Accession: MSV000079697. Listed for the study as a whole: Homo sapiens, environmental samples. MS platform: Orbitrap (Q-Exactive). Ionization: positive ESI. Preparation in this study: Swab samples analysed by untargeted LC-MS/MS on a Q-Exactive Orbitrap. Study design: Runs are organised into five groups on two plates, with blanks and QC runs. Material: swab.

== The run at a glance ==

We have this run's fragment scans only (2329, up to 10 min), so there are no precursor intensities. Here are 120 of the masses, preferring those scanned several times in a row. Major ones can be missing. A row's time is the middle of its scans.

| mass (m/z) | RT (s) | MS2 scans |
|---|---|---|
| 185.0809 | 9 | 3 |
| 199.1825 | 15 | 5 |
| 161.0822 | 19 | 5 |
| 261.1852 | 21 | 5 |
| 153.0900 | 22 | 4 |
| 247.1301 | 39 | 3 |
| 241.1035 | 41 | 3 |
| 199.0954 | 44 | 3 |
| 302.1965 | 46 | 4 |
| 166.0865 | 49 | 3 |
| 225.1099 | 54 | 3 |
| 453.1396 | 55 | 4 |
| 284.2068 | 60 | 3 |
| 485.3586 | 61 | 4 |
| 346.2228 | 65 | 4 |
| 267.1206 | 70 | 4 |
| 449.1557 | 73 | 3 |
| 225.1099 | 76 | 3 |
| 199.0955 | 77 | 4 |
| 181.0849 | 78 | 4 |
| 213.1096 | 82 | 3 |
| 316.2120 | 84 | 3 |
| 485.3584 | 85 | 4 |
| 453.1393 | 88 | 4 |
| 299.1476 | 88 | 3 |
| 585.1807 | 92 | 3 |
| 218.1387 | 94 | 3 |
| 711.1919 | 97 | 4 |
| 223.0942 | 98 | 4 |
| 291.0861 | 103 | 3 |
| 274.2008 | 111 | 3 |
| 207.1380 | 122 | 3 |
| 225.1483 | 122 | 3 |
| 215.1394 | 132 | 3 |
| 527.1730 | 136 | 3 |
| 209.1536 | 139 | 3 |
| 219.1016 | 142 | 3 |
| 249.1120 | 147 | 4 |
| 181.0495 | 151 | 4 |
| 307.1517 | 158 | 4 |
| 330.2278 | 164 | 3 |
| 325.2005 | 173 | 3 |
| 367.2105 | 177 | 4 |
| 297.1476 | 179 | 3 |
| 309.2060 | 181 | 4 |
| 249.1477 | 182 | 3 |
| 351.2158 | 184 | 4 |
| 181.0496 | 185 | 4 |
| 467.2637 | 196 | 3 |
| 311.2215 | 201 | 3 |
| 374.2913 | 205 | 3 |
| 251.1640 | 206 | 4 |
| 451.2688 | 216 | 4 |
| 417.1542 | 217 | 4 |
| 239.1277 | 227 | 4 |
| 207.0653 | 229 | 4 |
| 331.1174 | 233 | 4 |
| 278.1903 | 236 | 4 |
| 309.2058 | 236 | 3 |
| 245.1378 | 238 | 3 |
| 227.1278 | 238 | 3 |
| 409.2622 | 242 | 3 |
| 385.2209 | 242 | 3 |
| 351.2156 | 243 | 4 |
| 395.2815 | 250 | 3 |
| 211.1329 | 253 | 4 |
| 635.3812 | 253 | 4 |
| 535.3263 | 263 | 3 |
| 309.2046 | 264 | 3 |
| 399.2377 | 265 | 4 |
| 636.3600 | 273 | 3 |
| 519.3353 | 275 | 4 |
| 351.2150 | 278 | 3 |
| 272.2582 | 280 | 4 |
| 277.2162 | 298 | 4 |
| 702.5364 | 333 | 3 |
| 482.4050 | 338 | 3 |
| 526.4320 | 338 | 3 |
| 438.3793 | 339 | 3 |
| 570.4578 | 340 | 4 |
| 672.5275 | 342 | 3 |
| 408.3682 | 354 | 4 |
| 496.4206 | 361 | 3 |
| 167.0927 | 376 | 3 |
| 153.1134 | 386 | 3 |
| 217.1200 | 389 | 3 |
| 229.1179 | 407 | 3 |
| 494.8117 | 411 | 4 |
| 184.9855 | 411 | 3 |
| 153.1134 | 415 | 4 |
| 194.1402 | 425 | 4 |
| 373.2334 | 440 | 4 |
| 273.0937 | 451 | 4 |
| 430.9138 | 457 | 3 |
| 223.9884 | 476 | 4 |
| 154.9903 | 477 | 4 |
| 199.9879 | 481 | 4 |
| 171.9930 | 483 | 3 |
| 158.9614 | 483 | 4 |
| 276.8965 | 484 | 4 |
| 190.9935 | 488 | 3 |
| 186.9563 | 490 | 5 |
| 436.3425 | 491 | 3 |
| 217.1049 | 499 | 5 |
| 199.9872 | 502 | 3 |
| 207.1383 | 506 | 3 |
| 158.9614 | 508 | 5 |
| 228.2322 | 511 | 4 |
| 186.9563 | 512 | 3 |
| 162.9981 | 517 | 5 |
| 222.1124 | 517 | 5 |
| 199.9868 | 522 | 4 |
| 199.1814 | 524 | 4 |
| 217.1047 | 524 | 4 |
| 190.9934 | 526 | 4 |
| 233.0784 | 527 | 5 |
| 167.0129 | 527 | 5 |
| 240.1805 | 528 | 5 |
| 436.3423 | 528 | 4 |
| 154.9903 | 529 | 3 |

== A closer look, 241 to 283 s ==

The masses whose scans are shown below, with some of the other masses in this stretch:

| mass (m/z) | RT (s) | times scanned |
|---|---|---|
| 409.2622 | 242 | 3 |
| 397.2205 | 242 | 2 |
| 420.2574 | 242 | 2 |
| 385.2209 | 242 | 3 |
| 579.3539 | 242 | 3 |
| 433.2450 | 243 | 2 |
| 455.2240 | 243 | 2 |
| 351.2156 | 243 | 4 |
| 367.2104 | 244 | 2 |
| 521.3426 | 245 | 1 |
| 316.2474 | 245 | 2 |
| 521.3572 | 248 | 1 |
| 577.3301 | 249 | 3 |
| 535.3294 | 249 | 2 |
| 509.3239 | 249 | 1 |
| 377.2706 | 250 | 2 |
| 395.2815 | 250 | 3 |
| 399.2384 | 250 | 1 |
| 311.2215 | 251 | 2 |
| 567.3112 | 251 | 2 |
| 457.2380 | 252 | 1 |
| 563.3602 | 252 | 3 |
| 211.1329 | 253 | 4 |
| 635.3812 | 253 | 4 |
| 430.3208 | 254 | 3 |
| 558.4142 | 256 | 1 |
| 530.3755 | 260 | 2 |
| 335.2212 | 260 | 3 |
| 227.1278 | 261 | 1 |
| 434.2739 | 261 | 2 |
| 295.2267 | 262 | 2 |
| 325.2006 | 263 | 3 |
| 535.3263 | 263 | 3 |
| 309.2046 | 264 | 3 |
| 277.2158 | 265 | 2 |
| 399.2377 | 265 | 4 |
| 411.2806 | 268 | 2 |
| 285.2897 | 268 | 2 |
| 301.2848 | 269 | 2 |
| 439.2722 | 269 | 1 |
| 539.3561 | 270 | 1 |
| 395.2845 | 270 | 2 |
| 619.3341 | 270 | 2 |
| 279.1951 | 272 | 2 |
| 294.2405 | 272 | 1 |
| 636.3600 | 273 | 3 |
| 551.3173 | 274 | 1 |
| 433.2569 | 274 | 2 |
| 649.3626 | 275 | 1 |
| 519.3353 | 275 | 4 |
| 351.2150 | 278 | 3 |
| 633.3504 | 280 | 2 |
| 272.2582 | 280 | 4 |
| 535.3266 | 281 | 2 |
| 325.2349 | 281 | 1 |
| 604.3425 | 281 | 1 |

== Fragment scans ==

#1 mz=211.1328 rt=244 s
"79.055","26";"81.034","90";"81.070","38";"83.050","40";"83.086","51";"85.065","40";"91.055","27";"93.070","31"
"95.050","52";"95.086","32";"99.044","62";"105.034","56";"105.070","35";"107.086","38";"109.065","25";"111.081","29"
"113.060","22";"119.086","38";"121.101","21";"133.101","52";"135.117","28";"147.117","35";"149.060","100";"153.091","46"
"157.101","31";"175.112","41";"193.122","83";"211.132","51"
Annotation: C12H19O3+; most likely C12H18O3 as [M+H]+. No structure assigned. Confidence 0.94.
Annotated peaks:
211.132 C12H19O3+ (precursor)
193.122 C12H17O2+ (loss of H2O)
175.112 C12H15O+ (loss of 2 H2O)
157.101 C12H13+ (loss of 3 H2O)
153.091 C9H13O2+ (loss of C3H6O)
149.060 C9H9O2+
147.117 C11H15+ (loss of CH2O2 + H2O)
135.117 C10H15+ (loss of C2H4O3)
133.101 C10H13+ (loss of C2H6O3)
119.086 C9H11+ (loss of C3H8O3)
113.060 C6H9O2+ (loss of C6H10O)
111.081 C7H11O+
109.065 C7H9O+
107.086 C8H11+
105.070 C8H9+
105.034 C7H5O+
99.044 C5H7O2+
95.086 C7H11+
95.050 C6H7O+
93.070 C7H9+
91.055 C7H7+
85.065 C5H9O+
83.086 C6H11+
83.050 C5H7O+
81.070 C6H9+
81.034 C5H5O+
79.055 C6H7+

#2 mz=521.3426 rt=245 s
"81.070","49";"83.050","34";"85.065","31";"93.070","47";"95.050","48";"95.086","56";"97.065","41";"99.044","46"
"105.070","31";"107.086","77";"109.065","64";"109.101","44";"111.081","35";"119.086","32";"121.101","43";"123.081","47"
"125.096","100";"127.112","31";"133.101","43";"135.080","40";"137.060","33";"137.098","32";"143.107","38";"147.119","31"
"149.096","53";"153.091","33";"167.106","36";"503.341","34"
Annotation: Fragments with one fitting formula: 133.101 C10H13+, 119.086 C9H11+, 111.081 C7H11O+, 109.101 C8H13+, 109.065 C7H9O+, 107.086 C8H11+, 105.070 C8H9+, 99.044 C5H7O2+, 97.065 C6H9O+, 95.086 C7H11+, 95.050 C6H7O+, 93.070 C7H9+, 85.065 C5H9O+, 83.050 C5H7O+, 81.070 C6H9+. Tentative formulas, best first: C25H49N2O9+ 0.29.

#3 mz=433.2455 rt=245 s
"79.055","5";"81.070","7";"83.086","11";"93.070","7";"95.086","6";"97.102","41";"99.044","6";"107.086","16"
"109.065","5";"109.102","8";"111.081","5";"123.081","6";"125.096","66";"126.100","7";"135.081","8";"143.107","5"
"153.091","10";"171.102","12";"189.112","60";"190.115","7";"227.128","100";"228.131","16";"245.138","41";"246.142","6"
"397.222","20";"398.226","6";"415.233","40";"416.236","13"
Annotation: Ion formula probably C21H37O9+.
Annotated peaks:
415.233 C21H35O8+ (loss of H2O)
397.222 C21H33O7+ (loss of 2 H2O)
245.138 C12H21O5+
227.128 C12H19O4+
189.112 C9H17O4+
171.102 C9H15O3+
153.091 C9H13O2+
143.107 C8H15O2+
111.081 C7H11O+
109.102 C8H13+
109.065 C7H9O+
107.086 C8H11+
99.044 C5H7O2+
97.102 C7H13+
95.086 C7H11+
93.070 C7H9+
83.086 C6H11+
81.070 C6H9+
79.055 C6H7+

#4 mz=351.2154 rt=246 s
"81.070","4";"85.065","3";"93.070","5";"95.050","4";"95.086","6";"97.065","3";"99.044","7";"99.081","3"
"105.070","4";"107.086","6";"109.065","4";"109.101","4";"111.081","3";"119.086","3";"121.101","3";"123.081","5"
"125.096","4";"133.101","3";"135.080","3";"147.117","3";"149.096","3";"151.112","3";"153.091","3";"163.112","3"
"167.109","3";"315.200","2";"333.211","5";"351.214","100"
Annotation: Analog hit: FA 18:3;O2 | [M+H-H2O]+ | delta +58.0055 | +C2H2O2. Ion formula C20H31O5+. The link is tentative.
Annotated peaks:
351.214 C20H31O5+ (precursor)
163.112 C11H15O+
153.091 C9H13O2+
151.112 C10H15O+
147.117 C11H15+
133.101 C10H13+
119.086 C9H11+
111.081 C7H11O+
109.101 C8H13+
109.065 C7H9O+
107.086 C8H11+
105.070 C8H9+
97.065 C6H9O+
95.086 C7H11+
95.050 C6H7O+
93.070 C7H9+
85.065 C5H9O+
81.070 C6H9+

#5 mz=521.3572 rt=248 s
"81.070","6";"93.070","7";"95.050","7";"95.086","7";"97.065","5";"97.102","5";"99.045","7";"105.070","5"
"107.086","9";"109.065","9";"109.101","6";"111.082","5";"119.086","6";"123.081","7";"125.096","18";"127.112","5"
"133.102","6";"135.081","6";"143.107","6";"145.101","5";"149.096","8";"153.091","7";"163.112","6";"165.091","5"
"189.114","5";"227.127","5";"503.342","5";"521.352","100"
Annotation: Fragments with one fitting formula: 145.101 C11H13+, 133.102 C10H13+, 127.112 C8H15O+, 119.086 C9H11+, 109.101 C8H13+, 109.065 C7H9O+, 107.086 C8H11+, 105.070 C8H9+, 99.045 C5H7O2+, 97.102 C7H13+, 97.065 C6H9O+, 95.086 C7H11+, 95.050 C6H7O+, 93.070 C7H9+, 81.070 C6H9+. Tentative formulas, best first: C29H49N2O6+ 0.25.

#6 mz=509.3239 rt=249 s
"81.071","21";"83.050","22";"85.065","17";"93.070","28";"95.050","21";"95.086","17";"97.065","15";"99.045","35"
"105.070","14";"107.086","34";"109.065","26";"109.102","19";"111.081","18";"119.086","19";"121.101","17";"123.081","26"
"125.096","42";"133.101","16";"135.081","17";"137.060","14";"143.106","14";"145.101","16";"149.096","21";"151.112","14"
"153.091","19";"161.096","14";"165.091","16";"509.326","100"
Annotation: Fragments with one fitting formula: 145.101 C11H13+, 133.101 C10H13+, 119.086 C9H11+, 111.081 C7H11O+, 109.102 C8H13+, 109.065 C7H9O+, 107.086 C8H11+, 105.070 C8H9+, 99.045 C5H7O2+, 97.065 C6H9O+, 95.086 C7H11+, 95.050 C6H7O+, 93.070 C7H9+, 85.065 C5H9O+, 83.050 C5H7O+, 81.071 C6H9+. Tentative formulas, best first: C25H50O8P+ 0.37; C32H45O5+ 0.09.

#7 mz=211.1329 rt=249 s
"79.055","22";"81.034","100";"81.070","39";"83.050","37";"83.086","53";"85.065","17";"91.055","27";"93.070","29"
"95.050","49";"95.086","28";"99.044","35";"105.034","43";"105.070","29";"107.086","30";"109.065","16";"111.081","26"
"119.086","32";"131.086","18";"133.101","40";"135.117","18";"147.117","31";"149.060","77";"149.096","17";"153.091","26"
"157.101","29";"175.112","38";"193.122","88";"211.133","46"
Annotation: C12H19O3+; most likely C12H18O3 as [M+H]+. No structure assigned. Confidence 0.94.
Annotated peaks:
211.133 C12H19O3+ (precursor)
193.122 C12H17O2+ (loss of H2O)
175.112 C12H15O+ (loss of 2 H2O)
157.101 C12H13+ (loss of 3 H2O)
153.091 C9H13O2+ (loss of C3H6O)
149.060 C9H9O2+
147.117 C11H15+ (loss of CH2O2 + H2O)
135.117 C10H15+ (loss of C2H4O3)
133.101 C10H13+ (loss of C2H6O3)
131.086 C10H11+
119.086 C9H11+ (loss of C3H8O3)
111.081 C7H11O+
109.065 C7H9O+
107.086 C8H11+
105.070 C8H9+
105.034 C7H5O+
99.044 C5H7O2+
95.086 C7H11+
95.050 C6H7O+
93.070 C7H9+
91.055 C7H7+
85.065 C5H9O+
83.086 C6H11+
83.050 C5H7O+
81.070 C6H9+
81.034 C5H5O+
79.055 C6H7+

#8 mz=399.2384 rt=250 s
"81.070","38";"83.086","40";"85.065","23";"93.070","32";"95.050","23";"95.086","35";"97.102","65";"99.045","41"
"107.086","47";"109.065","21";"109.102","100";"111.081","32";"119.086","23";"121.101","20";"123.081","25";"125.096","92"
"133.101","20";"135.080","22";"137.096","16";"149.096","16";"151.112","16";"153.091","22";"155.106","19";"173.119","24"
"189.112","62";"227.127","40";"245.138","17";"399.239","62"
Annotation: Composition C21H35O7+; not identified further. Confidence 0.94.
Annotated peaks:
399.239 C21H35O7+ (precursor)
245.138 C12H21O5+
227.127 C12H19O4+
189.112 C9H17O4+
155.106 C9H15O2+
153.091 C9H13O2+
151.112 C10H15O+
137.096 C9H13O+
133.101 C10H13+
119.086 C9H11+
111.081 C7H11O+
109.102 C8H13+
109.065 C7H9O+
107.086 C8H11+
99.045 C5H7O2+
97.102 C7H13+
95.086 C7H11+
95.050 C6H7O+
93.070 C7H9+
85.065 C5H9O+
83.086 C6H11+
81.070 C6H9+

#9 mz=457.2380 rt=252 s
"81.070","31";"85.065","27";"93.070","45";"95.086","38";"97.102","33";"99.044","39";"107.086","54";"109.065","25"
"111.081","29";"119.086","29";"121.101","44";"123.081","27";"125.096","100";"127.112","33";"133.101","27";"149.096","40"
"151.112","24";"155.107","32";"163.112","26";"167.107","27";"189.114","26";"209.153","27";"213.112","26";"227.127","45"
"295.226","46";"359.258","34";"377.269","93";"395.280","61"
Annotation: Fragments with one fitting formula: 133.101 C10H13+, 119.086 C9H11+, 111.081 C7H11O+, 109.065 C7H9O+, 107.086 C8H11+, 99.044 C5H7O2+, 97.102 C7H13+, 95.086 C7H11+, 93.070 C7H9+, 85.065 C5H9O+, 81.070 C6H9+.

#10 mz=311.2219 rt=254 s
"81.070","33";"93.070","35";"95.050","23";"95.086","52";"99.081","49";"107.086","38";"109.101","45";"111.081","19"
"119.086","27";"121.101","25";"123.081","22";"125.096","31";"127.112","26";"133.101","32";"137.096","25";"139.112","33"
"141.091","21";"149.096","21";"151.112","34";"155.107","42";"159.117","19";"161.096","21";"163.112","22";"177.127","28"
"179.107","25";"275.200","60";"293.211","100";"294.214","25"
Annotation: Composition C18H31O4+; not identified further. Confidence 1.00.
Annotated peaks:
293.211 C18H29O3+ (loss of H2O)
275.200 C18H27O2+ (loss of 2 H2O)
179.107 C11H15O2+
177.127 C12H17O+
163.112 C11H15O+
161.096 C11H13O+
159.117 C12H15+
155.107 C9H15O2+
151.112 C10H15O+
141.091 C8H13O2+
139.112 C9H15O+
137.096 C9H13O+
133.101 C10H13+
127.112 C8H15O+
119.086 C9H11+
111.081 C7H11O+
109.101 C8H13+
107.086 C8H11+
99.081 C6H11O+
95.086 C7H11+
95.050 C6H7O+
93.070 C7H9+
81.070 C6H9+

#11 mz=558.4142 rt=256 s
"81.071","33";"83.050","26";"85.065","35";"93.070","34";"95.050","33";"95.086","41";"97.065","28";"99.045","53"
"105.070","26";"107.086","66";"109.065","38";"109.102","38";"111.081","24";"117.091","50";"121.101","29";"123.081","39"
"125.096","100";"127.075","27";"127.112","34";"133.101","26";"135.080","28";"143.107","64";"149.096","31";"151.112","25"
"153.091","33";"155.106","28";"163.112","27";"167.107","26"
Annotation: Tentative formulas, best first: C34H56NO5+ 0.80. Under C34H56NO5+: assigned product ions: 167.107 C10H15O2+, 163.112 C11H15O+, 155.106 C9H15O2+, 153.091 C9H13O2+, 151.112 C10H15O+, 143.107 C8H15O2+, 133.101 C10H13+, 127.112 C8H15O+, 127.075 C7H11O2+, 117.091 C6H13O2+, 111.081 C7H11O+, 109.102 C8H13+, 109.065 C7H9O+, 107.086 C8H11+, 105.070 C8H9+, 99.045 C5H7O2+, 97.065 C6H9O+, 95.086 C7H11+, 95.050 C6H7O+, 93.070 C7H9+, 85.065 C5H9O+, 83.050 C5H7O+, 81.071 C6H9+.

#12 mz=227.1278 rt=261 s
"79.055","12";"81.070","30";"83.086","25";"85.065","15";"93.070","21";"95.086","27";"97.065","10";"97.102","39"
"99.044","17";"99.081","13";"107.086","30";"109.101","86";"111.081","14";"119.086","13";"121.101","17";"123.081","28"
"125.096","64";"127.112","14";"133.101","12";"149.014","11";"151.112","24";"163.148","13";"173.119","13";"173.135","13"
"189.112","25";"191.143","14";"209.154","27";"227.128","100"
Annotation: Composition C12H19O4+; not identified further. Confidence 0.99.
Annotated peaks:
227.128 C12H19O4+ (precursor)
189.112 C9H17O4+ (loss of C3H2)
151.112 C10H15O+ (loss of C2H4O3)
133.101 C10H13+ (loss of C2H6O4)
127.112 C8H15O+
119.086 C9H11+
111.081 C7H11O+
109.101 C8H13+
107.086 C8H11+
99.081 C6H11O+
99.044 C5H7O2+
97.102 C7H13+
97.065 C6H9O+
95.086 C7H11+
93.070 C7H9+
85.065 C5H9O+
83.086 C6H11+
81.070 C6H9+
79.055 C6H7+

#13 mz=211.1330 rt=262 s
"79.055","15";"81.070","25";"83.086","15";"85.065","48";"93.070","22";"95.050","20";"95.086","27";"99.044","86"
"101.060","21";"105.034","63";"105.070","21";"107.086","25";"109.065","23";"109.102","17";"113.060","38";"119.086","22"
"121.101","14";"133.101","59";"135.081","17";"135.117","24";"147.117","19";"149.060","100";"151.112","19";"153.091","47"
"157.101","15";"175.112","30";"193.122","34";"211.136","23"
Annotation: Composition C12H19O3+; not identified further. Confidence 1.00.
Annotated peaks:
193.122 C12H17O2+ (loss of H2O)
175.112 C12H15O+ (loss of 2 H2O)
157.101 C12H13+ (loss of 3 H2O)
153.091 C9H13O2+ (loss of C3H6O)
151.112 C10H15O+ (loss of C2H4O2)
149.060 C9H9O2+
147.117 C11H15+ (loss of CH2O2 + H2O)
135.117 C10H15+ (loss of C2H4O3)
133.101 C10H13+ (loss of C2H6O3)
119.086 C9H11+ (loss of C3H8O3)
113.060 C6H9O2+ (loss of C6H10O)
109.102 C8H13+
109.065 C7H9O+
107.086 C8H11+
105.070 C8H9+
105.034 C7H5O+
101.060 C5H9O2+
99.044 C5H7O2+
95.086 C7H11+
95.050 C6H7O+
93.070 C7H9+
85.065 C5H9O+
83.086 C6H11+
81.070 C6H9+
79.055 C6H7+

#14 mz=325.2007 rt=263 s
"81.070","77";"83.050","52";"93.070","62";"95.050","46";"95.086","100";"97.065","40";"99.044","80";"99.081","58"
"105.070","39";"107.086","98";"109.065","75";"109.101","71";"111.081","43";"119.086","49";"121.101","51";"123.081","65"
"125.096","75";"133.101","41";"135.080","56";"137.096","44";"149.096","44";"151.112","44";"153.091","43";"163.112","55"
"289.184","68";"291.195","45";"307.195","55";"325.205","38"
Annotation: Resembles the [M+H-H2O]+ spectrum of FA 18:3;O2 (m/z 293.2111); the precursor differs by +O2. That gives C18H29O5+. The link is tentative.
Annotated peaks:
163.112 C11H15O+
153.091 C9H13O2+
151.112 C10H15O+
137.096 C9H13O+
133.101 C10H13+
119.086 C9H11+
111.081 C7H11O+
109.101 C8H13+
109.065 C7H9O+
107.086 C8H11+
105.070 C8H9+
99.044 C5H7O2+
97.065 C6H9O+
95.086 C7H11+
95.050 C6H7O+
93.070 C7H9+
83.050 C5H7O+
81.070 C6H9+

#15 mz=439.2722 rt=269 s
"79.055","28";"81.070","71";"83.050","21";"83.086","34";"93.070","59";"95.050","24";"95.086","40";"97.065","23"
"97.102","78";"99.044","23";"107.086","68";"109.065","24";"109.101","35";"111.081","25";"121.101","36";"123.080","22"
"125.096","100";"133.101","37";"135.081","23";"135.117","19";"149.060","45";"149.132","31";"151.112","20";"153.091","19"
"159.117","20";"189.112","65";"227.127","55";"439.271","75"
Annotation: Tentative formulas, best first: C21H43O7S+ 0.81. Top candidate: [M+H]+ of C21H42O7S. Under C21H43O7S+: peaks explained: 227.127 C12H19O4+, 189.112 C9H17O4+, 159.117 C12H15+, 153.091 C9H13O2+, 151.112 C10H15O+, 149.132 C11H17+, 149.060 C9H9O2+, 135.117 C10H15+, 133.101 C10H13+, 111.081 C7H11O+, 109.101 C8H13+, 109.065 C7H9O+, 107.086 C8H11+, 99.044 C5H7O2+, 97.102 C7H13+, 97.065 C6H9O+, 95.086 C7H11+, 95.050 C6H7O+, 93.070 C7H9+, 83.086 C6H11+, 83.050 C5H7O+, 81.070 C6H9+, 79.055 C6H7+.

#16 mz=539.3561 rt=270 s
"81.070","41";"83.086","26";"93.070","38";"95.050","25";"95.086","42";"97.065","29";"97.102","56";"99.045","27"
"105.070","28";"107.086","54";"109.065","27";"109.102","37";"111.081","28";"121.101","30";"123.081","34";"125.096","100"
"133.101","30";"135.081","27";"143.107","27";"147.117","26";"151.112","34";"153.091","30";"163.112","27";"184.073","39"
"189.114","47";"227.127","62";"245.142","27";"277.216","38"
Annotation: Tentative formulas, best first: C30H51O8+ 0.79; C25H51N2O10+ 0.16. Under C30H51O8+: fragments: 277.216 C18H29O2+, 227.127 C12H19O4+, 163.112 C11H15O+, 153.091 C9H13O2+, 151.112 C10H15O+, 147.117 C11H15+, 143.107 C8H15O2+, 133.101 C10H13+, 111.081 C7H11O+, 109.102 C8H13+, 109.065 C7H9O+, 107.086 C8H11+, 105.070 C8H9+, 99.045 C5H7O2+, 97.102 C7H13+, 97.065 C6H9O+, 95.086 C7H11+, 95.050 C6H7O+, 93.070 C7H9+, 83.086 C6H11+, 81.070 C6H9+. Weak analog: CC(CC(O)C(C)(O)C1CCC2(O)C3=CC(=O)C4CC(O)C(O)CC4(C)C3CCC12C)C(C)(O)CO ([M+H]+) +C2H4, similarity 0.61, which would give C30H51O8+.

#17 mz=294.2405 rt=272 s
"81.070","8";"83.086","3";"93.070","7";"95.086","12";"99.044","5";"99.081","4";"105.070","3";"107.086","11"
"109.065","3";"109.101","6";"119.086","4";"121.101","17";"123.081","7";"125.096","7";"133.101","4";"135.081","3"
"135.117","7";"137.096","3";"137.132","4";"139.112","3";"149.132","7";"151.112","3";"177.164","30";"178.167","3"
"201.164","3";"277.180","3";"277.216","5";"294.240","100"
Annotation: Fragments with one fitting formula: 99.081 C6H11O+, 93.070 C7H9+, 83.086 C6H11+, 81.070 C6H9+.

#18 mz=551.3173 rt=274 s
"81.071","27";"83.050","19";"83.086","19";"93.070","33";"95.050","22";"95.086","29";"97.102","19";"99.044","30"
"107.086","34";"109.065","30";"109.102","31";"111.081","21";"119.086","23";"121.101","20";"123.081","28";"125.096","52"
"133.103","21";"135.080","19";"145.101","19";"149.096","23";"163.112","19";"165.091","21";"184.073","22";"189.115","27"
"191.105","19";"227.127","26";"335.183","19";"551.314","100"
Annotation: Tentative formulas, best first: C25H47N2O11+ 0.54. Under C25H47N2O11+: peaks explained: 335.183 C14H27N2O7+, 165.091 C10H13O2+, 163.112 C11H15O+, 145.101 C11H13+, 119.086 C9H11+, 111.081 C7H11O+, 109.102 C8H13+, 109.065 C7H9O+, 107.086 C8H11+, 99.044 C5H7O2+, 97.102 C7H13+, 95.086 C7H11+, 95.050 C6H7O+, 93.070 C7H9+, 83.086 C6H11+, 83.050 C5H7O+, 81.071 C6H9+.

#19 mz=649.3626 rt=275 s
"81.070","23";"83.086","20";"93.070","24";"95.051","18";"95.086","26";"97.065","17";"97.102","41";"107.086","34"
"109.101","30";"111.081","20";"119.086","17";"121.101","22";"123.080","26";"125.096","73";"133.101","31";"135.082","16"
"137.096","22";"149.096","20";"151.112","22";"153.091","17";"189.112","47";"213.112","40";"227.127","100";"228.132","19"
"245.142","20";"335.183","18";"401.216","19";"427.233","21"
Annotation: Fragments with one fitting formula: 137.096 C9H13O+, 133.101 C10H13+, 119.086 C9H11+, 111.081 C7H11O+, 109.101 C8H13+, 107.086 C8H11+, 97.102 C7H13+, 97.065 C6H9O+, 95.086 C7H11+, 93.070 C7H9+, 83.086 C6H11+, 81.070 C6H9+.

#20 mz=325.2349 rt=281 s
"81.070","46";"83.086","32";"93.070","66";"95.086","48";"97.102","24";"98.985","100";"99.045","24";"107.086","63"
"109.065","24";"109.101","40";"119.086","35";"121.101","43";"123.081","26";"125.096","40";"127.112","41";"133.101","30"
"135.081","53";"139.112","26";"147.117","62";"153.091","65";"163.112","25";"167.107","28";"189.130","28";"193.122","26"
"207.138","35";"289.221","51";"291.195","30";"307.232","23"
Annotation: Fragments with one fitting formula: 127.112 C8H15O+, 119.086 C9H11+, 109.101 C8H13+, 109.065 C7H9O+, 107.086 C8H11+, 99.045 C5H7O2+, 97.102 C7H13+, 95.086 C7H11+, 93.070 C7H9+, 83.086 C6H11+, 81.070 C6H9+.

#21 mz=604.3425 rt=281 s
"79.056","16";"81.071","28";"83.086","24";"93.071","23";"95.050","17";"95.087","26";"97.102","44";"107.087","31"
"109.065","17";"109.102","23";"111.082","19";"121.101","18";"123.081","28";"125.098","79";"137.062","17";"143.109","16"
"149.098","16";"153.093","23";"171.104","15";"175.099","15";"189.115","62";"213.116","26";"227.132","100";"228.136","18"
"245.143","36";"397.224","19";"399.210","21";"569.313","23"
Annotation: Fragments with one fitting formula: 109.102 C8H13+, 109.065 C7H9O+, 97.102 C7H13+, 95.050 C6H7O+, 83.086 C6H11+.

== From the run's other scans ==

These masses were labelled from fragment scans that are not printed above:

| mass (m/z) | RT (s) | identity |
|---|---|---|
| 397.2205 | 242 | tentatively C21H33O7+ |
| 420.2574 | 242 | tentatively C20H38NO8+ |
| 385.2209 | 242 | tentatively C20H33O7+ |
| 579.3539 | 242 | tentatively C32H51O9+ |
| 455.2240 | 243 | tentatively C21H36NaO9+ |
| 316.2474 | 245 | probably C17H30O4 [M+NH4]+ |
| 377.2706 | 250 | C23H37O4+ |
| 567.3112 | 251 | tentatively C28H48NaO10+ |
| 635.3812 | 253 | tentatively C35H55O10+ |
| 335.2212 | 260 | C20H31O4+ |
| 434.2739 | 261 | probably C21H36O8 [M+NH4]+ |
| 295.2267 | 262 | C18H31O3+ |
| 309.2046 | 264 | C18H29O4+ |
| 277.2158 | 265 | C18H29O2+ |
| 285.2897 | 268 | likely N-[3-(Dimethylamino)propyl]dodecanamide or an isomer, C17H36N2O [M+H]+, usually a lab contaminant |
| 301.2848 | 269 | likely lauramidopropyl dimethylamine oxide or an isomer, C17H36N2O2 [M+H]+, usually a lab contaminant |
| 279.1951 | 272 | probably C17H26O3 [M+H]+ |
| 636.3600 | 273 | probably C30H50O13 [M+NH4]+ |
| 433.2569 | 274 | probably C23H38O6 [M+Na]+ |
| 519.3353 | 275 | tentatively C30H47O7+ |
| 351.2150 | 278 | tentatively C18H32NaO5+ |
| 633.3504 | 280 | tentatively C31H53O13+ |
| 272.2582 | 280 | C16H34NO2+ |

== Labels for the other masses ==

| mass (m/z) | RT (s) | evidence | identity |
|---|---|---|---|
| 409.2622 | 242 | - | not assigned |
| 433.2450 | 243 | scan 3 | tentatively C21H37O9+ |
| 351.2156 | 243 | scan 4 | C20H31O5+ |
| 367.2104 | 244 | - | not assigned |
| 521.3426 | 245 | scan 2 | not assigned |
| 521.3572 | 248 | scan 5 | not assigned |
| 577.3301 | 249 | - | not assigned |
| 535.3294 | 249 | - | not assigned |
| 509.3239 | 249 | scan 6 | not assigned |
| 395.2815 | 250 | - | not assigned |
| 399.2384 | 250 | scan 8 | C21H35O7+ |
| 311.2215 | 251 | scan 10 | C18H31O4+ |
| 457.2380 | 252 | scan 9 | not assigned |
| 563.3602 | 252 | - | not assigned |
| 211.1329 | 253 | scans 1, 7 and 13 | probably C12H18O3 [M+H]+ |
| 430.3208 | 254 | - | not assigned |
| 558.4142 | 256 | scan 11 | not assigned |
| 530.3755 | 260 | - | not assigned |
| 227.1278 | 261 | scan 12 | C12H19O4+ |
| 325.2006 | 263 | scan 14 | C18H29O5+ |
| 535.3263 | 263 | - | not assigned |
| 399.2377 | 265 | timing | probably [M+H-H2O]+ of the molecule that gives 434.2739 (C21H36O8) |
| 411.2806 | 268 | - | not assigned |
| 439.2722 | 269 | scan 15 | not assigned |
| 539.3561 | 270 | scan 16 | not assigned |
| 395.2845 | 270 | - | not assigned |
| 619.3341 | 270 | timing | probably [M+H]+ of the molecule that gives 636.3600 (C30H50O13) |
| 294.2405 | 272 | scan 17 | not assigned |
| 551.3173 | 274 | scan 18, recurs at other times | not assigned (perhaps background, or a peak's tail) |
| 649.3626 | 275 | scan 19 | not assigned |
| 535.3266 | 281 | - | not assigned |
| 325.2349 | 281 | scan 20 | not assigned |
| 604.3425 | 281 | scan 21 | not assigned |

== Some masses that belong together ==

- At 261 s, 2 masses probably come from one molecule, C21H36O8: 434.2739 [M+NH4]+ and 399.2377 [M+H-H2O]+.
- At 273 s, 2 masses probably come from one molecule, C30H50O13: 636.3600 [M+NH4]+ and 619.3341 [M+H]+.